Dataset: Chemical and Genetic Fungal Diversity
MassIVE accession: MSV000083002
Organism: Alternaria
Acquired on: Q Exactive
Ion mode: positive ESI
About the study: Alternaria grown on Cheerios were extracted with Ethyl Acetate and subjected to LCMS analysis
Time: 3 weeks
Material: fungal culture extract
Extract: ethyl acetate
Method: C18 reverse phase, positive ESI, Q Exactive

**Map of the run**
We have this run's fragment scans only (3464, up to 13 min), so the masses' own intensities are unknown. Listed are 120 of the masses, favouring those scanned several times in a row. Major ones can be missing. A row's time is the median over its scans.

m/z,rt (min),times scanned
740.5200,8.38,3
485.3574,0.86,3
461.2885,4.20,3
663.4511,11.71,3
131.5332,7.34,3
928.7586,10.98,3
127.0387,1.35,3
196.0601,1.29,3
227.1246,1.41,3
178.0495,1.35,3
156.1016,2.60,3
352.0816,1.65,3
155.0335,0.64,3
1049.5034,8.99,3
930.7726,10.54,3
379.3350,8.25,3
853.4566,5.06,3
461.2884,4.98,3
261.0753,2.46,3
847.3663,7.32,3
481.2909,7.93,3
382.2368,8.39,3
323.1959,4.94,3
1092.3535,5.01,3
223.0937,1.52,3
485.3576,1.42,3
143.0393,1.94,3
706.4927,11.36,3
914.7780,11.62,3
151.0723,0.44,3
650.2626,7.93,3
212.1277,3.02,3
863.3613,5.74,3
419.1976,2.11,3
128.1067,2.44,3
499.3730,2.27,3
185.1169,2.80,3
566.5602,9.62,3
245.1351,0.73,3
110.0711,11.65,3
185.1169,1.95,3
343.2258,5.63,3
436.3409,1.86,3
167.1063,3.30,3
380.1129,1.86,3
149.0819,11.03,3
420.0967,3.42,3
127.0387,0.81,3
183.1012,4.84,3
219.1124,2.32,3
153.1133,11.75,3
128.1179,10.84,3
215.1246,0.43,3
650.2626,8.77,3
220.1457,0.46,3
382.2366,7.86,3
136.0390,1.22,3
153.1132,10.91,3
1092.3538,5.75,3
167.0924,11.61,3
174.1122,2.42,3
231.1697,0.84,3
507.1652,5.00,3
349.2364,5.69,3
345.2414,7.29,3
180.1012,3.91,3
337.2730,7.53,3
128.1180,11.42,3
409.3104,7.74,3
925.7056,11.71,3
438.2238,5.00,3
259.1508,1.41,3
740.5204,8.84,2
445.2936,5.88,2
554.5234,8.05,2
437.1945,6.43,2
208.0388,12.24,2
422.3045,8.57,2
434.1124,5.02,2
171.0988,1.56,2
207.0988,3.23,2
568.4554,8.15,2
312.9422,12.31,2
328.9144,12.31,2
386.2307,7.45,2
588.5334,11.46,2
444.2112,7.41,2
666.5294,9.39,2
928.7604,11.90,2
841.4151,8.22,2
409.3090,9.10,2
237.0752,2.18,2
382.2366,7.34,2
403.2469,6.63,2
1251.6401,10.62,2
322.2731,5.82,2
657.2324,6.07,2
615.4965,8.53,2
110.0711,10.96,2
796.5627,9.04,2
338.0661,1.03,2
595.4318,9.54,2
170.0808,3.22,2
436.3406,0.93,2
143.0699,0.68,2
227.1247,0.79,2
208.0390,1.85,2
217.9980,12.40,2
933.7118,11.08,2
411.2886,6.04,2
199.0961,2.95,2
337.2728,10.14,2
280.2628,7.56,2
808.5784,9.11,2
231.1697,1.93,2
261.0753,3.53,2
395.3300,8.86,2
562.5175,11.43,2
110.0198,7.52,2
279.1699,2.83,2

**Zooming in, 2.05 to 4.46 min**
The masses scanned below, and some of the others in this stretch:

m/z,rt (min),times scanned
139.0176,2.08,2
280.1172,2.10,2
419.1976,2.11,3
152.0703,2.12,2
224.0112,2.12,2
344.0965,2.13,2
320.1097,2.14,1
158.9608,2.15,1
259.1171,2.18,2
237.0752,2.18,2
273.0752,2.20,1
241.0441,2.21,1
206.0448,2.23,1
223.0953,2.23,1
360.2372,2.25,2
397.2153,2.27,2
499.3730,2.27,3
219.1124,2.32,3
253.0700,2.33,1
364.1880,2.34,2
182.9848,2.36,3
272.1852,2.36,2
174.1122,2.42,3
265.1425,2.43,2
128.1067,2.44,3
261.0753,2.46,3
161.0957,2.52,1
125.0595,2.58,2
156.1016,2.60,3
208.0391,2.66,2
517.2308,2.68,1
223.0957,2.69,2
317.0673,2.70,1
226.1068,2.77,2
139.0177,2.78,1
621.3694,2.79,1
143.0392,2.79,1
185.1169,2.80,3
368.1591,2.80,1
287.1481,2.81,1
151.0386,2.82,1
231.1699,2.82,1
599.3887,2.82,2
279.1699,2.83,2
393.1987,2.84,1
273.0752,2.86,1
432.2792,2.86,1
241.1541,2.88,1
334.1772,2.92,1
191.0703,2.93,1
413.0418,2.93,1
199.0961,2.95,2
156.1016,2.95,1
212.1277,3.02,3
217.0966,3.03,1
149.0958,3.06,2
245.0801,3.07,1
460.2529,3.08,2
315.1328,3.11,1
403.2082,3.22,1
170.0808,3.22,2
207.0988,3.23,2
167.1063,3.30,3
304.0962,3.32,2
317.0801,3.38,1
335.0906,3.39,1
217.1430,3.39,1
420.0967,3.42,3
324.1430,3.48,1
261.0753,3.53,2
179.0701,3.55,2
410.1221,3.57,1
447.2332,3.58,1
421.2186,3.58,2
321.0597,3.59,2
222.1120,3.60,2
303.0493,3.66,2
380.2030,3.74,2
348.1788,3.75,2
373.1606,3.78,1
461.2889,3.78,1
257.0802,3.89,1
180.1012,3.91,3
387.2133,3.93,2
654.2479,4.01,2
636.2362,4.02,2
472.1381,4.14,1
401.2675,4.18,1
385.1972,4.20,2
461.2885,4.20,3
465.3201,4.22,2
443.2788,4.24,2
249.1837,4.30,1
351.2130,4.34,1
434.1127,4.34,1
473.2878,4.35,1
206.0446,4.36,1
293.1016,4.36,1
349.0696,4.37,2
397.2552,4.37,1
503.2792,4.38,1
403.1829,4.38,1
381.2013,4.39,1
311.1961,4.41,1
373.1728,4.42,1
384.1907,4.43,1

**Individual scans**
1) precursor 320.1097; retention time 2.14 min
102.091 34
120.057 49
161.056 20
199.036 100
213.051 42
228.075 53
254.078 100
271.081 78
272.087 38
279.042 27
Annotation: Likely formula C14H19NO6 ([M+Na]+, ion C14H19NNaO6+). This scan alone may not settle the call.
Peaks:
102.091: C5H12NO+
120.057: C8H8O+•
161.056: C8H10NaO2+ (loss of C6H9NO4)
199.036: C10H8NaO3+ (loss of C4H11NO3)
213.051: C11H10NaO3+ (loss of C3H9NO3)
228.075: C12H13NaO3+•

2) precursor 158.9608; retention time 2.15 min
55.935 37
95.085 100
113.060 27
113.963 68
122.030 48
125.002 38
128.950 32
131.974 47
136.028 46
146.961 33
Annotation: Probably not a sample metabolite as such: iron adduct ion, FeC3H5NO3+.

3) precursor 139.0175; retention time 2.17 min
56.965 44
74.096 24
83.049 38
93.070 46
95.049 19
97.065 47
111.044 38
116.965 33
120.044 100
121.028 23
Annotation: Unknown.

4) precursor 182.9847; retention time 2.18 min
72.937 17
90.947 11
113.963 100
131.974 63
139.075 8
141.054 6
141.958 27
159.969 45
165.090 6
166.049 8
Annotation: Reads as inorganic or metal-containing ion.

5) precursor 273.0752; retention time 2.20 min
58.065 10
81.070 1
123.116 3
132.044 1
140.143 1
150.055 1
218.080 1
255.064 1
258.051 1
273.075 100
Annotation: Best ion formula, uncertain: C15H13O5+. This scan alone may not settle the call.

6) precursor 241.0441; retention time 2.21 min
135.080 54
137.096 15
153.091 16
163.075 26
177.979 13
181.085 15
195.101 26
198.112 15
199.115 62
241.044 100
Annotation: Unassigned.

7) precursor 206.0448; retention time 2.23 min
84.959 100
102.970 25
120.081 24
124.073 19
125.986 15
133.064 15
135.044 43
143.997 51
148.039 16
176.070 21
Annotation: Probably not a sample metabolite as such: calcium adduct ion, CaC5H11N4ONa+.

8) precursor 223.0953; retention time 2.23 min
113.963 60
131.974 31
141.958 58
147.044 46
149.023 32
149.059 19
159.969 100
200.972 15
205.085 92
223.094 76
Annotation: Mass differences fit H2O to 205.085.

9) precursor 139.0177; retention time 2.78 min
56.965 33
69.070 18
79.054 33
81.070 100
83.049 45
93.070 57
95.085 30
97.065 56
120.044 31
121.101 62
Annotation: No confident match or formula.

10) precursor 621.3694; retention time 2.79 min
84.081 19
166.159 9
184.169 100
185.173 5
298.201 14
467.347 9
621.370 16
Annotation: Low-mass fragments fit 166.159 C11H20N+, 84.081 C5H10N+. Commonly read as 84.081 (lysine or pipecolate immonium), though other structures fit.

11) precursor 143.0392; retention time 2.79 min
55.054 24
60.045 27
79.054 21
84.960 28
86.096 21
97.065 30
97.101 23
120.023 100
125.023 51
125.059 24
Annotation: Low-mass fragments fit 97.065 C6H9O+, 79.054 C6H7+, 55.054 C4H7+.

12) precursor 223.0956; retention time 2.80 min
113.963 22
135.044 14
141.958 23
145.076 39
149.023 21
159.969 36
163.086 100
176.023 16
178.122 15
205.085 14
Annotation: Ion formula C12H15O4+; adduct and structure open. This scan alone may not settle the call. Much of the strong signal is not assigned to this ion.

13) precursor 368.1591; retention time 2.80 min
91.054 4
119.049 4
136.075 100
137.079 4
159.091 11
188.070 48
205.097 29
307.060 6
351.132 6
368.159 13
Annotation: Likely YW dipeptide, NC(Cc1ccc(O)cc1)C(=O)NC(Cc1c[nH]c2ccccc12)C(=O)O or a close isomer (C20H21N3O4, [M+H]+). Class: Carboxylic acids and derivatives.
Peaks:
91.054: C7H7+
119.049: C8H7O+
136.075: C8H10NO+
159.091: C10H11N2+
188.070: C11H10NO2+ (loss of C9H12N2O2)
205.097: C11H13N2O2+ (loss of C9H9NO2)
351.132: C20H19N2O4+ (loss of NH3)
368.159: C20H22N3O4+ precursor

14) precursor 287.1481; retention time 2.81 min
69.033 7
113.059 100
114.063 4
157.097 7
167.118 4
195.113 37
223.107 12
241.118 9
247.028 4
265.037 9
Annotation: [M+H]+ of C14H22O6; best candidate, uncertain: C=C(C)C(=O)OCCOCCOCCOC(=O)C(=C)C.
Peaks:
69.033: C4H5O+
113.059: C6H9O2+ (loss of C8H14O4)
Candidates for C14H22O6 [M+H]+, with the chance of each:
C=C(C)C(=O)OCCOCCOCCOC(=O)C(=C)C, p=0.66
none of these, p=0.34

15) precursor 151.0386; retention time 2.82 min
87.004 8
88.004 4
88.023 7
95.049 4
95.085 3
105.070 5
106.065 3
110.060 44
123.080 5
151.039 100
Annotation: Ion formula C8H7O3+; adduct and structure open. May be an in-source fragment.

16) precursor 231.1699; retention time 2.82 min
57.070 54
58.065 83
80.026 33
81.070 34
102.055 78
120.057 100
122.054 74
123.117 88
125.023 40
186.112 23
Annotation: Likely formula C11H19NO3 ([M+NH4]+, ion C11H23N2O3+).
Peaks:
57.070: C4H9+ (loss of C7H14N2O3)
58.065: C3H8N+ (loss of C8H15NO3)
80.026: C5H4O+•
81.070: C6H9+ (loss of C5H14N2O3)
102.055: C4H8NO2+ (loss of C7H15NO)
120.057: C8H8O+•
123.117: C9H15+ (loss of C2H8N2O3)
125.023: C6H5O3+
186.112: C9H16NO3+ (loss of C2H7N)

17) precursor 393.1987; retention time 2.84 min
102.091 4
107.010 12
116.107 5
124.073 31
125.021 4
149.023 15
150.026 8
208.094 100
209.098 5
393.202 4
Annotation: Best ion formula, uncertain: C18H30N2NaO6+.
Peaks:
102.091: C5H12NO+
107.010: C4H4NaO2+
116.107: C6H14NO+
124.073: C5H11NNaO+
149.023: C8H5O3+
208.094: C9H15NNaO3+ (loss of C9H15NO3)
393.202: C18H30N2NaO6+ precursor

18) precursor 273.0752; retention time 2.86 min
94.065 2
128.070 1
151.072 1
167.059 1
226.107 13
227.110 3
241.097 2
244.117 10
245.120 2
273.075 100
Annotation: Best ion formula, uncertain: C15H13O5+. This scan alone may not settle the call.

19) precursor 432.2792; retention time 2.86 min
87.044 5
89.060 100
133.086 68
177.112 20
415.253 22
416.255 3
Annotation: Likely Nonaethylene glycol, OCCOCCOCCOCCOCCOCCOCCOCCOCCO (C18H38O10, [M+NH4]+). Class: Organooxygen compounds.
Peaks:
87.044: C4H7O2+
89.060: C4H9O2+
133.086: C6H13O3+
177.112: C8H17O4+
415.253: C18H39O10+ (loss of NH3)
Candidates for C18H38O10 [M+NH4]+, with the chance of each:
Nonaethylene glycol, OCCOCCOCCOCCOCCOCCOCCOCCOCCO, p=0.88
none of these, p=0.12

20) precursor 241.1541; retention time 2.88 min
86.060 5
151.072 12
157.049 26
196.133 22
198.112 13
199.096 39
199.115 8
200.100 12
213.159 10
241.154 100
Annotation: Best ion formula, uncertain: C12H21N2O3+.

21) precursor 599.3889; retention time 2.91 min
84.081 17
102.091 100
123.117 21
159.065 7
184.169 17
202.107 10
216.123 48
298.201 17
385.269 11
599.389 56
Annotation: Formula candidates: C31H55N2O9+, score 0.66. Assuming C31H55N2O9+: fragments: 385.269 C20H37N2O5+, 298.201 C16H28NO4+, 216.123 C10H18NO4+, 202.107 C9H16NO4+, 184.169 C11H22NO+, 159.065 C7H11O4+, 123.117 C9H15+, 102.091 C5H12NO+, 84.081 C5H10N+.

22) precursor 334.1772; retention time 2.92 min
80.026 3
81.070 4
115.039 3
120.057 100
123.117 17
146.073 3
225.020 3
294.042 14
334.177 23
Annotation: Likely formula C16H28ClNO4 ([M+H]+, ion C16H29ClNO4+).
Peaks:
120.057: C5H11ClN+
123.117: C9H15+
334.177: C16H29ClNO4+ precursor
Candidates for C16H28ClNO4 [M+H]+, with the chance of each:
CC1(C)CC(OC(=O)CCCC(=O)O)CC(C)(C)N1CCCl (in silico), p=0.14
none of these, p=0.86

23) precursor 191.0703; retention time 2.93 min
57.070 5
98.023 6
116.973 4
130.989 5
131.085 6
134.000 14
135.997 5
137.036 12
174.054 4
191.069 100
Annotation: Probably not a sample metabolite as such: calcium adduct ion, CaC5H15N2O3+.

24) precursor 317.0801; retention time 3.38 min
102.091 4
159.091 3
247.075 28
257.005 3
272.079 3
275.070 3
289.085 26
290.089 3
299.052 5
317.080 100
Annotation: Ion formula C20H13O4+; adduct and structure open.
Peaks:
247.075: C17H11O2+ (loss of C3H2O2)
275.070: C18H11O3+ (loss of C2H2O)
289.085: C19H13O3+ (loss of CO)
317.080: C20H13O4+ precursor

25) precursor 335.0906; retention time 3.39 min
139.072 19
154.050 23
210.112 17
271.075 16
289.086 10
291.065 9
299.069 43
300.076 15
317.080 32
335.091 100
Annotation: Ion formula C20H15O5+; adduct and structure open.
Peaks:
271.075: C19H11O2+ (loss of CH2O2 + H2O)
289.086: C19H13O3+ (loss of CH2O2)
291.065: C18H11O4+ (loss of C2H4O)
299.069: C20H11O3+ (loss of 2 H2O)
317.080: C20H13O4+ (loss of H2O)
335.091: C20H15O5+ precursor
Candidates, with the chance of each:
Truncatone D, O=C1CC(O)C2c3c(ccc(O)c31)-c1cc(O)c3c(O)cccc3c12 as [M+H]+, p=0.06
stemphyperylenol, O=C1CC(O)C2c3ccc(O)c4c3C(c3ccc(O)c1c32)C(O)CC4=O as [M+H-H2O]+, p=0.05
none of these, p=0.89

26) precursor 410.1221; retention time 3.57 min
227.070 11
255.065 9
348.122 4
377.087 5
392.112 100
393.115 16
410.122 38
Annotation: Best ion formula, uncertain: C22H20NO7+.
Peaks:
227.070: C14H11O3+ (loss of C8H9NO4)
255.065: C15H11O4+ (loss of C7H9NO3)
348.122: C21H18NO4+ (loss of CH2O3)
392.112: C22H18NO6+ (loss of H2O)
410.122: C22H20NO7+ precursor

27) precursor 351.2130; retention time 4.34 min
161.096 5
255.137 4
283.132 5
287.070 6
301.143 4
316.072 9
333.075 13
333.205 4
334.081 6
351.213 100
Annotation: Best ion formula, uncertain: C18H32NaO5+. This scan alone may not settle the call.

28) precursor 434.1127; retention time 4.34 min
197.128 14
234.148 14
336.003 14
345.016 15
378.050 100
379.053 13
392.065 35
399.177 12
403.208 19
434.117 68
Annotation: Mass differences fit C3H6 to 392.065, C4H8 to 378.050.

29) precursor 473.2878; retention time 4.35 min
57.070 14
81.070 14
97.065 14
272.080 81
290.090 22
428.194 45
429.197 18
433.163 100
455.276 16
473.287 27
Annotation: Ion formula C28H41O6+; adduct and structure open. This scan alone may not settle the call.

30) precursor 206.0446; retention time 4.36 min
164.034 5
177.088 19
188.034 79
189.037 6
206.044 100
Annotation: Best ion formula, uncertain: C10H8NO4+.
Peaks:
164.034: C8H6NO3+ (loss of C2H2O)
188.034: C10H6NO3+ (loss of H2O)
206.044: C10H8NO4+ precursor

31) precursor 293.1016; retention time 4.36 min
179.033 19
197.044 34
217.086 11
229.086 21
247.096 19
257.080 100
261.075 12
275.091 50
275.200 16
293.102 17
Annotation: Likely Altenuene, COc1cc(O)c2c(c1)C1=CC(O)C(O)CC1(C)OC2=O or a close isomer (C15H16O6, [M+H]+).
Peaks:
179.033: C9H7O4+ (loss of C6H10O2)
197.044: C9H9O5+ (loss of C6H8O)
217.086: C13H13O3+ (loss of C2H4O3)
229.086: C14H13O3+ (loss of CH2O2 + H2O)
247.096: C14H15O4+ (loss of CH2O2)
257.080: C15H13O4+ (loss of 2 H2O)
261.075: C14H13O5+ (loss of CH4O)
275.091: C15H15O5+ (loss of H2O)
293.102: C15H17O6+ precursor
Candidates for C15H16O6 [M+H]+, with the chance of each:
Altenuene, COc1cc(O)c2c(c1)C1=CC(O)C(O)CC1(C)OC2=O, p=0.48
none of these, p=0.52

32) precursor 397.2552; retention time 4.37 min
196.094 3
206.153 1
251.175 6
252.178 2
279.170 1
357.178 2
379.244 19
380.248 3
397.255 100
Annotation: Likely formula C20H38O6 ([M+Na]+, ion C20H38NaO6+). Class: Prenol lipids.
Peaks:
379.244: C20H36NaO5+ (loss of H2O)
397.255: C20H38NaO6+ precursor

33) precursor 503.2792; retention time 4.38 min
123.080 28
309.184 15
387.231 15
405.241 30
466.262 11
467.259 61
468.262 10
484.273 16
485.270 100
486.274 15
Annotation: Mass differences fit H2O to 485.270, 2 H2O to 467.259. Low-mass fragments fit 123.080 C8H11O+.

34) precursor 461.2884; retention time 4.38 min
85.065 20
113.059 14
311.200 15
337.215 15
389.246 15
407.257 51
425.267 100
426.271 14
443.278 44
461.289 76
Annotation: Likely formula C27H40O6 ([M+H]+, ion C27H41O6+). Class: Steroids and steroid derivatives.
Peaks:
85.065: C5H9O+
113.059: C6H9O2+
311.200: C21H27O2+ (loss of C6H14O4)
389.246: C27H33O2+
407.257: C27H35O3+ (loss of 3 H2O)
425.267: C27H37O4+ (loss of 2 H2O)
443.278: C27H39O5+ (loss of H2O)
461.289: C27H41O6+ precursor

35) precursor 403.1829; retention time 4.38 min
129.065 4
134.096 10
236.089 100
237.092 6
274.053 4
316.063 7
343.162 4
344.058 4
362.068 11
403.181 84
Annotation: Ion formula C19H28N2NaO6+; adduct and structure open. This ion alone may not settle the call.
Peaks:
134.096: C9H12N+
236.089: C10H15NNaO4+ (loss of C9H13NO2)
403.181: C19H28N2NaO6+ precursor

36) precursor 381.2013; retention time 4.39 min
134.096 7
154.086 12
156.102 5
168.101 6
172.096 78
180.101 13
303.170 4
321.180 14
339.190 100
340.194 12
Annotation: Best ion formula, uncertain: C19H29N2O6+. This scan alone may not settle the call.
Peaks:
134.096: C9H12N+
154.086: C8H12NO2+
156.102: C8H14NO2+
168.101: C9H14NO2+
172.096: C8H14NO3+
180.101: C10H14NO2+
303.170: C17H23N2O3+ (loss of C2H6O3)
321.180: C17H25N2O4+ (loss of C2H4O2)
339.190: C17H27N2O5+ (loss of C2H2O)

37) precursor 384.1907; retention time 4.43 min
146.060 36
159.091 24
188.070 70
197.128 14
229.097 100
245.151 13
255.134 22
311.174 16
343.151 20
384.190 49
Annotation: Likely formula C21H25N3O4 ([M+H]+, ion C21H26N3O4+).
Peaks:
146.060: C9H8NO+
159.091: C10H11N2+
188.070: C11H10NO2+ (loss of C10H16N2O2)
197.128: C10H17N2O2+ (loss of C11H9NO2)
229.097: C13H13N2O2+ (loss of C8H13NO2)
245.151: C14H19N3O+•
255.134: C12H19N2O4+ (loss of C9H7N)
311.174: C19H23N2O2+ (loss of C2H3NO2)
384.190: C21H26N3O4+ precursor

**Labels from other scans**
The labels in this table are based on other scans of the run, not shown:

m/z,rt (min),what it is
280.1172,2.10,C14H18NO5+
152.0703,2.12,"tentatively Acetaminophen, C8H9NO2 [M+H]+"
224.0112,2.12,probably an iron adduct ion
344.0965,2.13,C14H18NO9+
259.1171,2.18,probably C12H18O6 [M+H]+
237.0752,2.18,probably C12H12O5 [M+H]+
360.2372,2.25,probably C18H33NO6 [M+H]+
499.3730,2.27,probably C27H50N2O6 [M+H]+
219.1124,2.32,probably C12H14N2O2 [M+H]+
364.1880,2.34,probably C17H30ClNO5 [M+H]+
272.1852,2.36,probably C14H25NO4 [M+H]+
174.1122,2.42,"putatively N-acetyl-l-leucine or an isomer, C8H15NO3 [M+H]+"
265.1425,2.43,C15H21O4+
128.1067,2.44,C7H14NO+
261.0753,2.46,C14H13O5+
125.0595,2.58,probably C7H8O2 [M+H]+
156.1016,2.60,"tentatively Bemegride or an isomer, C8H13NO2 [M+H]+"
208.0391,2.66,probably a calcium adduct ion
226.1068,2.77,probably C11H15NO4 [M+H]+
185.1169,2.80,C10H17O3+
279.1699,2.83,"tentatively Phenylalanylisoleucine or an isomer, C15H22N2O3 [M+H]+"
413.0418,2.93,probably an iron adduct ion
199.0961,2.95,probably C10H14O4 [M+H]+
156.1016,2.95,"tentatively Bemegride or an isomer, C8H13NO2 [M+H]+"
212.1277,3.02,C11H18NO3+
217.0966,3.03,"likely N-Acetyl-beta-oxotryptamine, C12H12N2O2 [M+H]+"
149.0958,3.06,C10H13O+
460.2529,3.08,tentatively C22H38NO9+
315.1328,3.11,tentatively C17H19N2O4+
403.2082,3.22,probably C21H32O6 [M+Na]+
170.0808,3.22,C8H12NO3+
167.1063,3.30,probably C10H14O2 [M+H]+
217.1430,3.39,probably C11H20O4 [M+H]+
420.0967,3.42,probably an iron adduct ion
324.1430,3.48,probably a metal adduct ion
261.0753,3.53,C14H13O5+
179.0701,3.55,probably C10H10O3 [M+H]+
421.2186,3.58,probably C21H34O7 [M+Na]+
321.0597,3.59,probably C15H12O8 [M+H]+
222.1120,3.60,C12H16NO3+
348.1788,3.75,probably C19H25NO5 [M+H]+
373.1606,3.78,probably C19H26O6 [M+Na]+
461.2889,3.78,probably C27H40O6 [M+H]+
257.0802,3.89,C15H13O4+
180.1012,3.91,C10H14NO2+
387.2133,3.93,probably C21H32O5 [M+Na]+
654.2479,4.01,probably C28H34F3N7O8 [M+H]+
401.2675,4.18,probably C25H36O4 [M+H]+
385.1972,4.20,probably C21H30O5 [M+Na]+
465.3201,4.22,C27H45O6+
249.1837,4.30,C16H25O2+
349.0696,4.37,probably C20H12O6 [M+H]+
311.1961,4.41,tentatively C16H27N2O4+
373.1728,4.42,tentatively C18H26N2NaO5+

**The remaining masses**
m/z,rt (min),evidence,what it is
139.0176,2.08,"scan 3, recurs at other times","unknown (perhaps background, or a peak's tail)"
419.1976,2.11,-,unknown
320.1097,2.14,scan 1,probably C14H19NO6 [M+Na]+
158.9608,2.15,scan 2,probably an iron adduct ion
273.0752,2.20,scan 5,tentatively C15H13O5+
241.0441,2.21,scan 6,unknown
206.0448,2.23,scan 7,probably a calcium adduct ion
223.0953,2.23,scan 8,unknown
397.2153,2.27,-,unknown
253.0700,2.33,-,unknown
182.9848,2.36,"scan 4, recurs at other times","probably an inorganic or metal-containing ion (perhaps background, or a peak's tail)"
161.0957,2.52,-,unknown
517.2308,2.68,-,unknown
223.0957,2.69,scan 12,probably C12H15O4+ (the spectrum may be mixed)
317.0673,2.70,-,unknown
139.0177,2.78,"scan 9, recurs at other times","unknown (perhaps background, or a peak's tail)"
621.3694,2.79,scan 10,unknown
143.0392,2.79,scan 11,unknown
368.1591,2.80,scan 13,"likely YW dipeptide or an isomer, C20H21N3O4 [M+H]+"
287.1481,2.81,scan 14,"tentatively C=C(C)C(=O)OCCOCCOCCOC(=O)C(=C)C, C14H22O6 [M+H]+, usually a lab contaminant"
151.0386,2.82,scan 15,probably C8H7O3+
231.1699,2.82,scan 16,probably C11H19NO3 [M+NH4]+
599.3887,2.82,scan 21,unknown
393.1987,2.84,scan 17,tentatively C18H30N2NaO6+
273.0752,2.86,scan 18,tentatively C15H13O5+
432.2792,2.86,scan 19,"likely Nonaethylene glycol, C18H38O10 [M+NH4]+, usually a lab contaminant"
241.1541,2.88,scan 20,tentatively C12H21N2O3+
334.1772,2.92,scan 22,probably C16H28ClNO4 [M+H]+
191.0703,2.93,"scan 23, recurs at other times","probably a calcium adduct ion (perhaps background, or a peak's tail)"
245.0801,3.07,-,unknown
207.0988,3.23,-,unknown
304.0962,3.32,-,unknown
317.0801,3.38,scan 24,C20H13O4+
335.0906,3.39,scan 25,C20H15O5+
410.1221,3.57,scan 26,tentatively C22H20NO7+
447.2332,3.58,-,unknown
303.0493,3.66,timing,probably [M+H-H2O]+ of the molecule that gives 321.0597 (C15H12O8)
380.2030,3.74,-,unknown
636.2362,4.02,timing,probably [M+H-H2O]+ of the molecule that gives 654.2479 (C28H34F3N7O8)
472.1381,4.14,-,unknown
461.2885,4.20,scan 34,probably C27H40O6 [M+H]+
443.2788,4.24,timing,probably [M+H-H2O]+ of the molecule that gives 461.2885 (C27H40O6)
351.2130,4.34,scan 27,tentatively C18H32NaO5+
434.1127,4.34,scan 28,unknown
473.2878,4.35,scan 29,probably C28H41O6+
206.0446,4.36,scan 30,tentatively C10H8NO4+
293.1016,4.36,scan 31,"likely Altenuene or an isomer, C15H16O6 [M+H]+"
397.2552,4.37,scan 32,probably C20H38O6 [M+Na]+
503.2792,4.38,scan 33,unknown
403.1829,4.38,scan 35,probably C19H28N2NaO6+
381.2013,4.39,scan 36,tentatively C19H29N2O6+
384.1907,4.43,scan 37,probably C21H25N3O4 [M+H]+

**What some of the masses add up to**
- At 3.59 min, 2 masses probably come from one molecule, C15H12O8: 321.0597 [M+H]+ and 303.0493 [M+H-H2O]+.
- At 4.01 min, 2 masses probably come from one molecule, C28H34F3N7O8: 654.2479 [M+H]+ and 636.2362 [M+H-H2O]+.
- At 4.20 min, 2 masses probably come from one molecule, C27H40O6: 461.2885 [M+H]+ and 443.2788 [M+H-H2O]+.